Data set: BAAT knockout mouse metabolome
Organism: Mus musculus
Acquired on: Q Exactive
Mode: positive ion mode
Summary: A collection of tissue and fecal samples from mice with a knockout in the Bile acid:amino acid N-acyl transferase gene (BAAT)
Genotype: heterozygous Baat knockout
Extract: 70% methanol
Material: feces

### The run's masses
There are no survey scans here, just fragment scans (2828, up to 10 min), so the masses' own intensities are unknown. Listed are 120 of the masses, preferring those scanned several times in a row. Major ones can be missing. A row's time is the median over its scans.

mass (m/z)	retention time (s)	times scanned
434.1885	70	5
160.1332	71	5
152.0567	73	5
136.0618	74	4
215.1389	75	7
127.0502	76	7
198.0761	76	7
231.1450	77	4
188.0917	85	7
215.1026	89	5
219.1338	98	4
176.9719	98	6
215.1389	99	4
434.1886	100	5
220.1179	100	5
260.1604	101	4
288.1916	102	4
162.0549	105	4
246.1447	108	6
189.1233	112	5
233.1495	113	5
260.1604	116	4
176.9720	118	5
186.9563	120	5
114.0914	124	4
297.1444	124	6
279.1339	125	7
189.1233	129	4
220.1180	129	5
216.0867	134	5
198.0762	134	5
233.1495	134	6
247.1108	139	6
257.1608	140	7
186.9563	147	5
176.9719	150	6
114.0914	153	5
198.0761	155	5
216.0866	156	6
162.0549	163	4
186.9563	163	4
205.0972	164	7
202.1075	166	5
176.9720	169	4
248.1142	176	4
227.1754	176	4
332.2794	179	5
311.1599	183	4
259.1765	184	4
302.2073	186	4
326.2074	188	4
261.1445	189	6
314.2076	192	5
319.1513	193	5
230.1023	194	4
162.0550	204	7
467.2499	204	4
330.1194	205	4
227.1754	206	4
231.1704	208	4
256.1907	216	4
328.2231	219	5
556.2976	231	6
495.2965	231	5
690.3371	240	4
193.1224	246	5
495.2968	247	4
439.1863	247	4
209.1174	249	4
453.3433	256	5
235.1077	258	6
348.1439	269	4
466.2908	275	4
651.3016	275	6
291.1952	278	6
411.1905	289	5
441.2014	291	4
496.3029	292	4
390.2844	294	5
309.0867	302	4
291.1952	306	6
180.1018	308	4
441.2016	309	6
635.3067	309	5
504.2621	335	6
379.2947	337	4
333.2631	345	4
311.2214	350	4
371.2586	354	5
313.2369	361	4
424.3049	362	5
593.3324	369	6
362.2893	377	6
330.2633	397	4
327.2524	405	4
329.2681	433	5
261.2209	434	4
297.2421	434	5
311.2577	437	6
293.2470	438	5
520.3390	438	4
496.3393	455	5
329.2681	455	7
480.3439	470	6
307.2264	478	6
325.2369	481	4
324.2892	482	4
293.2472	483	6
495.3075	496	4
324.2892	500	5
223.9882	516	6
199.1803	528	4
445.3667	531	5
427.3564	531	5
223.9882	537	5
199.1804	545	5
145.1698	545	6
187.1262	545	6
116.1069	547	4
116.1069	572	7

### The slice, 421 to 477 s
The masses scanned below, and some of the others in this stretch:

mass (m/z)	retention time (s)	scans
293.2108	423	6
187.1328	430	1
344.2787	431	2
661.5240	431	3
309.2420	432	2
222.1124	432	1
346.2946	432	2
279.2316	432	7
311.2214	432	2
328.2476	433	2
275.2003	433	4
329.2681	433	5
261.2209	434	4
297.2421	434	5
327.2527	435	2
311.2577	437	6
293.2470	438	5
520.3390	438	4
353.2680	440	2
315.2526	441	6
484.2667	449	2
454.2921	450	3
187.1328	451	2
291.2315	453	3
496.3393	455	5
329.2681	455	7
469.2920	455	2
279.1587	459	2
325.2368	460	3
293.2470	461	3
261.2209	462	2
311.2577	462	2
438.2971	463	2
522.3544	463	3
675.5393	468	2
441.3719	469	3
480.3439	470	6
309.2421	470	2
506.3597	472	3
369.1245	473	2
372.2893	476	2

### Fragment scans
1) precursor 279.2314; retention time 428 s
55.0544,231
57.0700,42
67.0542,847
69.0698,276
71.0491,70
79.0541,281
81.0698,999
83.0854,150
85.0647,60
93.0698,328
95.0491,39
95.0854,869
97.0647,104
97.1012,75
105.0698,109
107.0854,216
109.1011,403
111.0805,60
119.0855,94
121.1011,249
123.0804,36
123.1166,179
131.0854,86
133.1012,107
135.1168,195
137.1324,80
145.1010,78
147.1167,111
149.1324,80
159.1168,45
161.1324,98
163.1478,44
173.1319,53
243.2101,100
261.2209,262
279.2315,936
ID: Composition C18H31O2+; not identified further. Class: Fatty Acyls.
Fragment ions:
279.2315: C18H31O2+ (precursor)
261.2209: C18H29O+ (H2O lost)
243.2101: C18H27+ (2 H2O lost)
163.1478: C12H19+
161.1324: C12H17+
149.1324: C11H17+
147.1167: C11H15+
145.1010: C11H13+
137.1324: C10H17+
135.1168: C10H15+
133.1012: C10H13+
131.0854: C10H11+
123.1166: C9H15+
121.1011: C9H13+
119.0855: C9H11+
111.0805: C7H11O+
109.1011: C8H13+
107.0854: C8H11+
105.0698: C8H9+
97.1012: C7H13+
97.0647: C6H9O+
95.0854: C7H11+
93.0698: C7H9+
85.0647: C5H9O+
83.0854: C6H11+
81.0698: C6H9+
79.0541: C6H7+
71.0491: C4H7O+
69.0698: C5H9+
67.0542: C5H7+
57.0700: C4H9+
55.0544: C4H7+

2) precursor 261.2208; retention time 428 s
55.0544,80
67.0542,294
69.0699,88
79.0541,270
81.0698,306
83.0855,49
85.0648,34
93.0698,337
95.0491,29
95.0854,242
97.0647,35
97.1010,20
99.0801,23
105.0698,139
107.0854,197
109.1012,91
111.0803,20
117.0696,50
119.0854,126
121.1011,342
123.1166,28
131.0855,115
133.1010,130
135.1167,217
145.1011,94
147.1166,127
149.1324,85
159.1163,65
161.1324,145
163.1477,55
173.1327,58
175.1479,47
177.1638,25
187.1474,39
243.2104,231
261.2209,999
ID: Composition C18H29O+; not identified further.
Fragment ions:
261.2209: C18H29O+ (precursor)
243.2104: C18H27+ (H2O lost)
187.1474: C14H19+ (C4H10O lost)
177.1638: C13H21+ (C5H8O lost)
175.1479: C13H19+ (C5H10O lost)
173.1327: C13H17+ (C5H12O lost)
163.1477: C12H19+ (C6H10O lost)
161.1324: C12H17+
159.1163: C12H15+
149.1324: C11H17+
147.1166: C11H15+
145.1011: C11H13+
135.1167: C10H15+
133.1010: C10H13+
131.0855: C10H11+
123.1166: C9H15+
121.1011: C9H13+
119.0854: C9H11+
117.0696: C9H9+
111.0803: C7H11O+
109.1012: C8H13+
107.0854: C8H11+
105.0698: C8H9+
99.0801: C6H11O+
97.1010: C7H13+
97.0647: C6H9O+
95.0854: C7H11+
95.0491: C6H7O+
93.0698: C7H9+
85.0648: C5H9O+
83.0855: C6H11+
81.0698: C6H9+
79.0541: C6H7+
69.0699: C5H9+
67.0542: C5H7+
55.0544: C4H7+

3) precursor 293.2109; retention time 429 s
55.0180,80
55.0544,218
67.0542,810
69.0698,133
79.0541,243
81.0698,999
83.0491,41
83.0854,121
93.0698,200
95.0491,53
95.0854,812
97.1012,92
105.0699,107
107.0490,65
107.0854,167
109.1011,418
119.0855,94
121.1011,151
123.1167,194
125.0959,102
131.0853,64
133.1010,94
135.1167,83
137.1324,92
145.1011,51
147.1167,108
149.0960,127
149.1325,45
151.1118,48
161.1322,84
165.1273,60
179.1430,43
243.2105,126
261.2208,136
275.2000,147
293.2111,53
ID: Composition C18H29O3+; not identified further. Class: Fatty Acyls.
Fragment ions:
293.2111: C18H29O3+ (precursor)
275.2000: C18H27O2+ (H2O lost)
179.1430: C12H19O+
165.1273: C11H17O+
161.1322: C12H17+
151.1118: C10H15O+
149.1325: C11H17+
149.0960: C10H13O+
147.1167: C11H15+
145.1011: C11H13+
137.1324: C10H17+
135.1167: C10H15+
133.1010: C10H13+
131.0853: C10H11+
125.0959: C8H13O+
123.1167: C9H15+
121.1011: C9H13+
119.0855: C9H11+
109.1011: C8H13+
107.0854: C8H11+
107.0490: C7H7O+
105.0699: C8H9+
97.1012: C7H13+
95.0854: C7H11+
95.0491: C6H7O+
93.0698: C7H9+
83.0854: C6H11+
83.0491: C5H7O+
81.0698: C6H9+
79.0541: C6H7+
69.0698: C5H9+
67.0542: C5H7+
55.0544: C4H7+
55.0180: C3H3O+

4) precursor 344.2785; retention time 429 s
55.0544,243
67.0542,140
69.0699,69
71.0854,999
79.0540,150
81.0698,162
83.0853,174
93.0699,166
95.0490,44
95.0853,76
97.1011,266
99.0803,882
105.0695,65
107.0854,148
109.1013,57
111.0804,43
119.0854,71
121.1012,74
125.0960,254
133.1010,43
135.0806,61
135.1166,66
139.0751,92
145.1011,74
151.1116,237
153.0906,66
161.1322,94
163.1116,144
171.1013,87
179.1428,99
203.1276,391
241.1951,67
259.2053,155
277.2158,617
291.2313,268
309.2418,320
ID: Composition C19H38NO4+; not identified further. Class: Fatty Acyls.
Fragment ions:
309.2418: C19H33O3+ (H2O + NH3 lost)
291.2313: C19H31O2+ (2 H2O + NH3 lost)
277.2158: C18H29O2+
259.2053: C18H27O+
241.1951: C18H25+
203.1276: C10H19O4+
179.1428: C12H19O+
171.1013: C9H15O3+
163.1116: C11H15O+
161.1322: C12H17+
153.0906: C9H13O2+
151.1116: C10H15O+
145.1011: C11H13+
139.0751: C8H11O2+
135.1166: C10H15+
135.0806: C9H11O+
133.1010: C10H13+
125.0960: C8H13O+
121.1012: C9H13+
119.0854: C9H11+
111.0804: C7H11O+
109.1013: C8H13+
107.0854: C8H11+
105.0695: C8H9+
99.0803: C6H11O+
97.1011: C7H13+
95.0853: C7H11+
95.0490: C6H7O+
93.0699: C7H9+
83.0853: C6H11+
81.0698: C6H9+
79.0540: C6H7+
71.0854: C5H11+
69.0699: C5H9+
67.0542: C5H7+
55.0544: C4H7+

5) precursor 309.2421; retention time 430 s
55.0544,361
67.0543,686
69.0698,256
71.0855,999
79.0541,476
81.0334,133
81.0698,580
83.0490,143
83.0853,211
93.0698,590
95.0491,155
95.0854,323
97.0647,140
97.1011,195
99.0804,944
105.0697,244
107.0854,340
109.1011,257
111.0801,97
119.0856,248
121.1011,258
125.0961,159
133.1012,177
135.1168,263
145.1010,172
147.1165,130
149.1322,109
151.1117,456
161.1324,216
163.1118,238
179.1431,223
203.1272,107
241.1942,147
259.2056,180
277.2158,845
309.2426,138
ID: Composition C19H33O3+; not identified further. Class: Fatty Acyls.
Fragment ions:
309.2426: C19H33O3+ (precursor)
277.2158: C18H29O2+ (CH4O lost)
259.2056: C18H27O+
241.1942: C18H25+
179.1431: C12H19O+
163.1118: C11H15O+
161.1324: C12H17+
151.1117: C10H15O+
149.1322: C11H17+
147.1165: C11H15+
145.1010: C11H13+
135.1168: C10H15+
133.1012: C10H13+
125.0961: C8H13O+
121.1011: C9H13+
119.0856: C9H11+
111.0801: C7H11O+
109.1011: C8H13+
107.0854: C8H11+
105.0697: C8H9+
99.0804: C6H11O+
97.1011: C7H13+
97.0647: C6H9O+
95.0854: C7H11+
95.0491: C6H7O+
93.0698: C7H9+
83.0853: C6H11+
83.0490: C5H7O+
81.0698: C6H9+
81.0334: C5H5O+
79.0541: C6H7+
71.0855: C5H11+
69.0698: C5H9+
67.0543: C5H7+
55.0544: C4H7+

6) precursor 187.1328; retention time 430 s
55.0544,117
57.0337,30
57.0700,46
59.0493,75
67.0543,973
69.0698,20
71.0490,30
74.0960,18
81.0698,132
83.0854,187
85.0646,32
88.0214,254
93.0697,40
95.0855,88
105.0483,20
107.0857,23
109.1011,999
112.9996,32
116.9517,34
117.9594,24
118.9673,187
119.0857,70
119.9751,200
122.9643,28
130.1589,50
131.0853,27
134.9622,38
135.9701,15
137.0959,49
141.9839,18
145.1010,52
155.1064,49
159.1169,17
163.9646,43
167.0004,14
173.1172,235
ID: Ion C10H19O3+, likely [M+H]+ of C10H18O3; structure open.
Possible structures for C10H18O3 [M+H]+ (probability):
33% Methyl 9-oxononanoate, COC(=O)CCCCCCCC=O
67% other
Fragment ions:
173.1172: C9H17O3+ (CH2 lost)
155.1064: C9H15O2+ (CH4O lost)
137.0959: C9H13O+
119.0857: C9H11+
109.1011: C8H13+ (C2H6O3 lost)
95.0855: C7H11+ (C3H8O3 lost)
83.0854: C6H11+
81.0698: C6H9+
67.0543: C5H7+
59.0493: C3H7O+
57.0700: C4H9+
55.0544: C4H7+

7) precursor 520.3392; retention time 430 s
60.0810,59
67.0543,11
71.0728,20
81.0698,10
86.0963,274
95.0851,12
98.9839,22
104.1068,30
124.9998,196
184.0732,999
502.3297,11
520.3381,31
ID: Fragments are those of a lysophosphatidylcholine. Mass fits LPC 18:2, C26H50NO7P, as [M+H]+.
Fragment ions:
520.3381: C26H51NO7P+ (precursor)
184.0732: C5H15NO4P+
124.9998: C2H6O4P+
86.0963: C5H12N+
60.0810: C3H10N+

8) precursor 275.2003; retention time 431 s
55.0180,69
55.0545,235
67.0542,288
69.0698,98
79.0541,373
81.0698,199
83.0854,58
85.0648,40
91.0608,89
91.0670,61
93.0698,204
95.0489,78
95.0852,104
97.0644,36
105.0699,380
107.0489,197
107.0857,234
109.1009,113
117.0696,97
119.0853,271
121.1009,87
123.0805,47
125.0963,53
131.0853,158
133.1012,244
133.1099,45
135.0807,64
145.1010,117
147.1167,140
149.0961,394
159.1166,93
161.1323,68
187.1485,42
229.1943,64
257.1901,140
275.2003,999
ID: Composition C18H27O2+; not identified further. Class: Fatty Acyls.
Fragment ions:
275.2003: C18H27O2+ (precursor)
257.1901: C18H25O+ (H2O lost)
229.1943: C17H25+ (CH2O2 lost)
187.1485: C14H19+ (C4H8O2 lost)
161.1323: C12H17+
159.1166: C12H15+
149.0961: C10H13O+
147.1167: C11H15+
145.1010: C11H13+
135.0807: C9H11O+
133.1012: C10H13+
131.0853: C10H11+
125.0963: C8H13O+
123.0805: C8H11O+
121.1009: C9H13+
119.0853: C9H11+
117.0696: C9H9+
109.1009: C8H13+
107.0857: C8H11+
107.0489: C7H7O+
105.0699: C8H9+
97.0644: C6H9O+
95.0852: C7H11+
95.0489: C6H7O+
93.0698: C7H9+
85.0648: C5H9O+
83.0854: C6H11+
81.0698: C6H9+
79.0541: C6H7+
69.0698: C5H9+
67.0542: C5H7+
55.0545: C4H7+
55.0180: C3H3O+

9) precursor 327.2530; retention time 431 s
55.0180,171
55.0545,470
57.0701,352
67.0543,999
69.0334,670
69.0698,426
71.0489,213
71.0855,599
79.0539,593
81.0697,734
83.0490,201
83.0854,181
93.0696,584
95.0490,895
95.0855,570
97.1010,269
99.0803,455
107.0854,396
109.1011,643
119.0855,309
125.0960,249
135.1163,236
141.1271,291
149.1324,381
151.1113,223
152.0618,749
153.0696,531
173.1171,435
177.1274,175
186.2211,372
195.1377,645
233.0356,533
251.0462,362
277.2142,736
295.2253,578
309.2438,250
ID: Ion C19H35O4+, likely [M+H]+ of C19H34O4; structure open.
Fragment ions:
195.1377: C12H19O2+
177.1274: C12H17O+
173.1171: C9H17O3+
151.1113: C10H15O+
149.1324: C11H17+
141.1271: C9H17O+
135.1163: C10H15+
125.0960: C8H13O+
119.0855: C9H11+
109.1011: C8H13+
107.0854: C8H11+
99.0803: C6H11O+
97.1010: C7H13+
95.0855: C7H11+
95.0490: C6H7O+
93.0696: C7H9+
83.0854: C6H11+
83.0490: C5H7O+
81.0697: C6H9+
79.0539: C6H7+
71.0855: C5H11+
71.0489: C4H7O+
69.0698: C5H9+
69.0334: C4H5O+
67.0543: C5H7+
57.0701: C4H9+
55.0545: C4H7+
55.0180: C3H3O+

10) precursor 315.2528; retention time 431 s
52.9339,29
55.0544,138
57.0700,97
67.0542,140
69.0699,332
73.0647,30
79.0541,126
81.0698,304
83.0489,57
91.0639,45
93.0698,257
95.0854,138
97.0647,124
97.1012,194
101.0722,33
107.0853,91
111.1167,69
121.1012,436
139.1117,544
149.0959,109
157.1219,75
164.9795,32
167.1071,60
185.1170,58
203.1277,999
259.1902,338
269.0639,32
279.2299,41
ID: Neutral formula C18H34O4 ([M+H]+); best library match Dibutyl sebacate, SMILES CCCCOC(=O)CCCCCCCCC(=O)OCCCC. Belongs to Lipids and lipid-like molecules / Fatty Acyls.
Fragment ions:
259.1902: C14H27O4+ (C4H8 lost)
203.1277: C10H19O4+
185.1170: C10H17O3+
167.1071: C10H15O2+
157.1219: C9H17O2+
149.0959: C10H13O+
139.1117: C9H15O+
121.1012: C9H13+
111.1167: C8H15+
107.0853: C8H11+
97.1012: C7H13+
97.0647: C6H9O+
95.0854: C7H11+
93.0698: C7H9+
83.0489: C5H7O+
81.0698: C6H9+
79.0541: C6H7+
73.0647: C4H9O+
69.0699: C5H9+
67.0542: C5H7+
57.0700: C4H9+
55.0544: C4H7+

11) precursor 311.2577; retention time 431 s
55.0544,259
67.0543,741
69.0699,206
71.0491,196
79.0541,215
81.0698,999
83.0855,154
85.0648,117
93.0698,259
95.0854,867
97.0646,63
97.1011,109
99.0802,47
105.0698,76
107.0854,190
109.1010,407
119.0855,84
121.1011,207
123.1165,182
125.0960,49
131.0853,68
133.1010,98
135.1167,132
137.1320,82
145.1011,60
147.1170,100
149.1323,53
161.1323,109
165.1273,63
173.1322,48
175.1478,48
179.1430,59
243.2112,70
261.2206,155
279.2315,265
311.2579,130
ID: Composition C19H35O3+; not identified further. Class: Fatty Acyls.
Fragment ions:
311.2579: C19H35O3+ (precursor)
279.2315: C18H31O2+ (CH4O lost)
261.2206: C18H29O+
243.2112: C18H27+
179.1430: C12H19O+
165.1273: C11H17O+
161.1323: C12H17+
149.1323: C11H17+
147.1170: C11H15+
145.1011: C11H13+
137.1320: C10H17+
135.1167: C10H15+
133.1010: C10H13+
131.0853: C10H11+
125.0960: C8H13O+
123.1165: C9H15+
121.1011: C9H13+
119.0855: C9H11+
109.1010: C8H13+
107.0854: C8H11+
105.0698: C8H9+
99.0802: C6H11O+
97.1011: C7H13+
97.0646: C6H9O+
95.0854: C7H11+
93.0698: C7H9+
85.0648: C5H9O+
83.0855: C6H11+
81.0698: C6H9+
79.0541: C6H7+
71.0491: C4H7O+
69.0699: C5H9+
67.0543: C5H7+
55.0544: C4H7+

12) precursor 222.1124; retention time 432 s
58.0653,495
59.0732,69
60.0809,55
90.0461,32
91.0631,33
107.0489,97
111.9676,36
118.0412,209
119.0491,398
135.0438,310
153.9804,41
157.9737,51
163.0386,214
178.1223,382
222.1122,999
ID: Composition C12H16NO3+; not identified further.
Fragment ions:
222.1122: C12H16NO3+ (precursor)
178.1223: C11H16NO+ (CO2 lost)
163.0386: C9H7O3+ (C3H9N lost)
135.0438: C8H7O2+ (C4H9NO lost)
119.0491: C8H7O+
118.0412: C8H6O+•
107.0489: C7H7O+
60.0809: C3H10N+
58.0653: C3H8N+

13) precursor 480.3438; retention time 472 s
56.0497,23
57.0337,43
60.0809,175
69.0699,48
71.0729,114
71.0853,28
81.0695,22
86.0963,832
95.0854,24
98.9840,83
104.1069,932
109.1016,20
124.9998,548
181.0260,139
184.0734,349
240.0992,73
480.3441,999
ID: Composition C24H51NO6P+; not identified further. Class: Glycerophospholipids.
Fragment ions:
480.3441: C24H51NO6P+ (precursor)
240.0992: C8H19NO5P+
184.0734: C5H15NO4P+
181.0260: C5H10O5P+
124.9998: C2H6O4P+
104.1069: C5H14NO+
98.9840: H4O4P+
86.0963: C5H12N+
69.0699: C5H9+
60.0809: C3H10N+
57.0337: C3H5O+

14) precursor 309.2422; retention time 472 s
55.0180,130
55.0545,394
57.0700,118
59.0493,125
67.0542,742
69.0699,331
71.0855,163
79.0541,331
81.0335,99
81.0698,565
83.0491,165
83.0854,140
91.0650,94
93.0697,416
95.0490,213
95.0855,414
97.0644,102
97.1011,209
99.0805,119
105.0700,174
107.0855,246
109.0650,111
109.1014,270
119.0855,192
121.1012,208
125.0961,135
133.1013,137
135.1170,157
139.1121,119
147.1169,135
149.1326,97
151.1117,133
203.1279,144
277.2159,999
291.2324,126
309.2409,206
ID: Composition C19H33O3+; not identified further. Class: Fatty Acyls.
Fragment ions:
309.2409: C19H33O3+ (precursor)
291.2324: C19H31O2+ (H2O lost)
277.2159: C18H29O2+ (CH4O lost)
151.1117: C10H15O+
149.1326: C11H17+
147.1169: C11H15+
139.1121: C9H15O+
135.1170: C10H15+
133.1013: C10H13+
125.0961: C8H13O+
121.1012: C9H13+
119.0855: C9H11+
109.1014: C8H13+
109.0650: C7H9O+
107.0855: C8H11+
105.0700: C8H9+
99.0805: C6H11O+
97.1011: C7H13+
97.0644: C6H9O+
95.0855: C7H11+
95.0490: C6H7O+
93.0697: C7H9+
83.0854: C6H11+
83.0491: C5H7O+
81.0698: C6H9+
81.0335: C5H5O+
79.0541: C6H7+
71.0855: C5H11+
69.0699: C5H9+
67.0542: C5H7+
59.0493: C3H7O+
57.0700: C4H9+
55.0545: C4H7+
55.0180: C3H3O+

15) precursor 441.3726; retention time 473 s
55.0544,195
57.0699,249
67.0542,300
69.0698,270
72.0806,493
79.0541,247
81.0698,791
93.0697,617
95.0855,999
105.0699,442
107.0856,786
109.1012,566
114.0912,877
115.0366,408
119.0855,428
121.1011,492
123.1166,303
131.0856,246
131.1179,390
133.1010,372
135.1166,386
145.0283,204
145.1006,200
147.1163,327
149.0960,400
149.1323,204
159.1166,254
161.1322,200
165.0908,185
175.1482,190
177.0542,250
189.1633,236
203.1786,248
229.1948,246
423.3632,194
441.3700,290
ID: Composition C30H49O2+; not identified further.
Fragment ions:
441.3700: C30H49O2+ (precursor)
423.3632: C30H47O+ (H2O lost)
229.1948: C17H25+
203.1786: C15H23+
189.1633: C14H21+
175.1482: C13H19+
165.0908: C10H13O2+
161.1322: C12H17+
159.1166: C12H15+
149.1323: C11H17+
149.0960: C10H13O+
147.1163: C11H15+
145.1006: C11H13+
145.0283: C9H5O2+
135.1166: C10H15+
133.1010: C10H13+
131.0856: C10H11+
123.1166: C9H15+
121.1011: C9H13+
119.0855: C9H11+
109.1012: C8H13+
107.0856: C8H11+
105.0699: C8H9+
95.0855: C7H11+
93.0697: C7H9+
81.0698: C6H9+
79.0541: C6H7+
69.0698: C5H9+
67.0542: C5H7+
57.0699: C4H9+
55.0544: C4H7+

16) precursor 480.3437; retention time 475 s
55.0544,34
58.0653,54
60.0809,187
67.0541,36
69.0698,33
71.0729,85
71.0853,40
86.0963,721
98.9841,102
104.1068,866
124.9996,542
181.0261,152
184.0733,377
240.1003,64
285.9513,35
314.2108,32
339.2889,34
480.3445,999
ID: Composition C24H51NO6P+; not identified further. Class: Glycerophospholipids.
Fragment ions:
480.3445: C24H51NO6P+ (precursor)
240.1003: C8H19NO5P+
184.0733: C5H15NO4P+
181.0261: C5H10O5P+
124.9996: C2H6O4P+
104.1068: C5H14NO+
98.9841: H4O4P+
86.0963: C5H12N+
71.0853: C5H11+
67.0541: C5H7+
60.0809: C3H10N+
58.0653: C3H8N+

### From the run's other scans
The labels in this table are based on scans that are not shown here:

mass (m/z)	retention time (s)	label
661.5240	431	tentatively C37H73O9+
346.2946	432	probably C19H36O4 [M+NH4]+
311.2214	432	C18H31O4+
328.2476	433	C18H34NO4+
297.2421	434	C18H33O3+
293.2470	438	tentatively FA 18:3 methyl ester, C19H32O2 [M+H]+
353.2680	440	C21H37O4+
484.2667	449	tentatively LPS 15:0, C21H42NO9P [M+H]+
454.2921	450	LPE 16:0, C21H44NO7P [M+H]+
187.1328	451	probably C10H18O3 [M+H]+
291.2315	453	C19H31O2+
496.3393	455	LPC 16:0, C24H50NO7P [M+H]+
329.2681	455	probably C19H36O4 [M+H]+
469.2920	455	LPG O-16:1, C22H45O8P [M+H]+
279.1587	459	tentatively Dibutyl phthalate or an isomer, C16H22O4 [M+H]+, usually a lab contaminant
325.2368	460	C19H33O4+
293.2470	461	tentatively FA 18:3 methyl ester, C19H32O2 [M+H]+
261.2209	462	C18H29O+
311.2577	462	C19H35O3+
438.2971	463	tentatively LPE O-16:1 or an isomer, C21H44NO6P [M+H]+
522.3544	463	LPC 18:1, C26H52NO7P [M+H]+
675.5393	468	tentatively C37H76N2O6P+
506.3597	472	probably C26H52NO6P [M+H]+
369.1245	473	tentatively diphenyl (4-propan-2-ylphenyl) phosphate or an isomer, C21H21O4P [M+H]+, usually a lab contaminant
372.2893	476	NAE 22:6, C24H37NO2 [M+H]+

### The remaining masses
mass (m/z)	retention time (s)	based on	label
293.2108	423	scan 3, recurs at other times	C18H29O3+ (perhaps background, or a peak's tail)
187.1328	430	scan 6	probably C10H18O3 [M+H]+
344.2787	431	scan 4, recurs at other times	C19H38NO4+ (perhaps background, or a peak's tail)
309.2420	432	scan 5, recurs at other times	C19H33O3+ (perhaps background, or a peak's tail)
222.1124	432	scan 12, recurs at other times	C12H16NO3+ (perhaps background, or a peak's tail)
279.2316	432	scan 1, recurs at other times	C18H31O2+ (perhaps background, or a peak's tail)
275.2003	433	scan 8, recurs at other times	C18H27O2+ (perhaps background, or a peak's tail)
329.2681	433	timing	probably [M+H]+ of the molecule that gives 346.2946 (C19H36O4)
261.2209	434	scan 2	C18H29O+
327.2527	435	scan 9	probably C19H34O4 [M+H]+
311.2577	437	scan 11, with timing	probably [M+H-H2O]+ of the molecule that gives 346.2946 (C19H36O4)
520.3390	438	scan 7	LPC 18:2, C26H50NO7P [M+H]+
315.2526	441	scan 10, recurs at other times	putatively Dibutyl sebacate, C18H34O4 [M+H]+, usually a lab contaminant (perhaps background, or a peak's tail)
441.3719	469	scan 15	C30H49O2+
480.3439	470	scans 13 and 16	C24H51NO6P+
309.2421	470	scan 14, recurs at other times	C19H33O3+ (perhaps background, or a peak's tail)

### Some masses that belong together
- At 432 s, 3 masses probably come from one molecule, C19H36O4: 346.2946 [M+NH4]+, 329.2681 [M+H]+ and 311.2577 [M+H-H2O]+.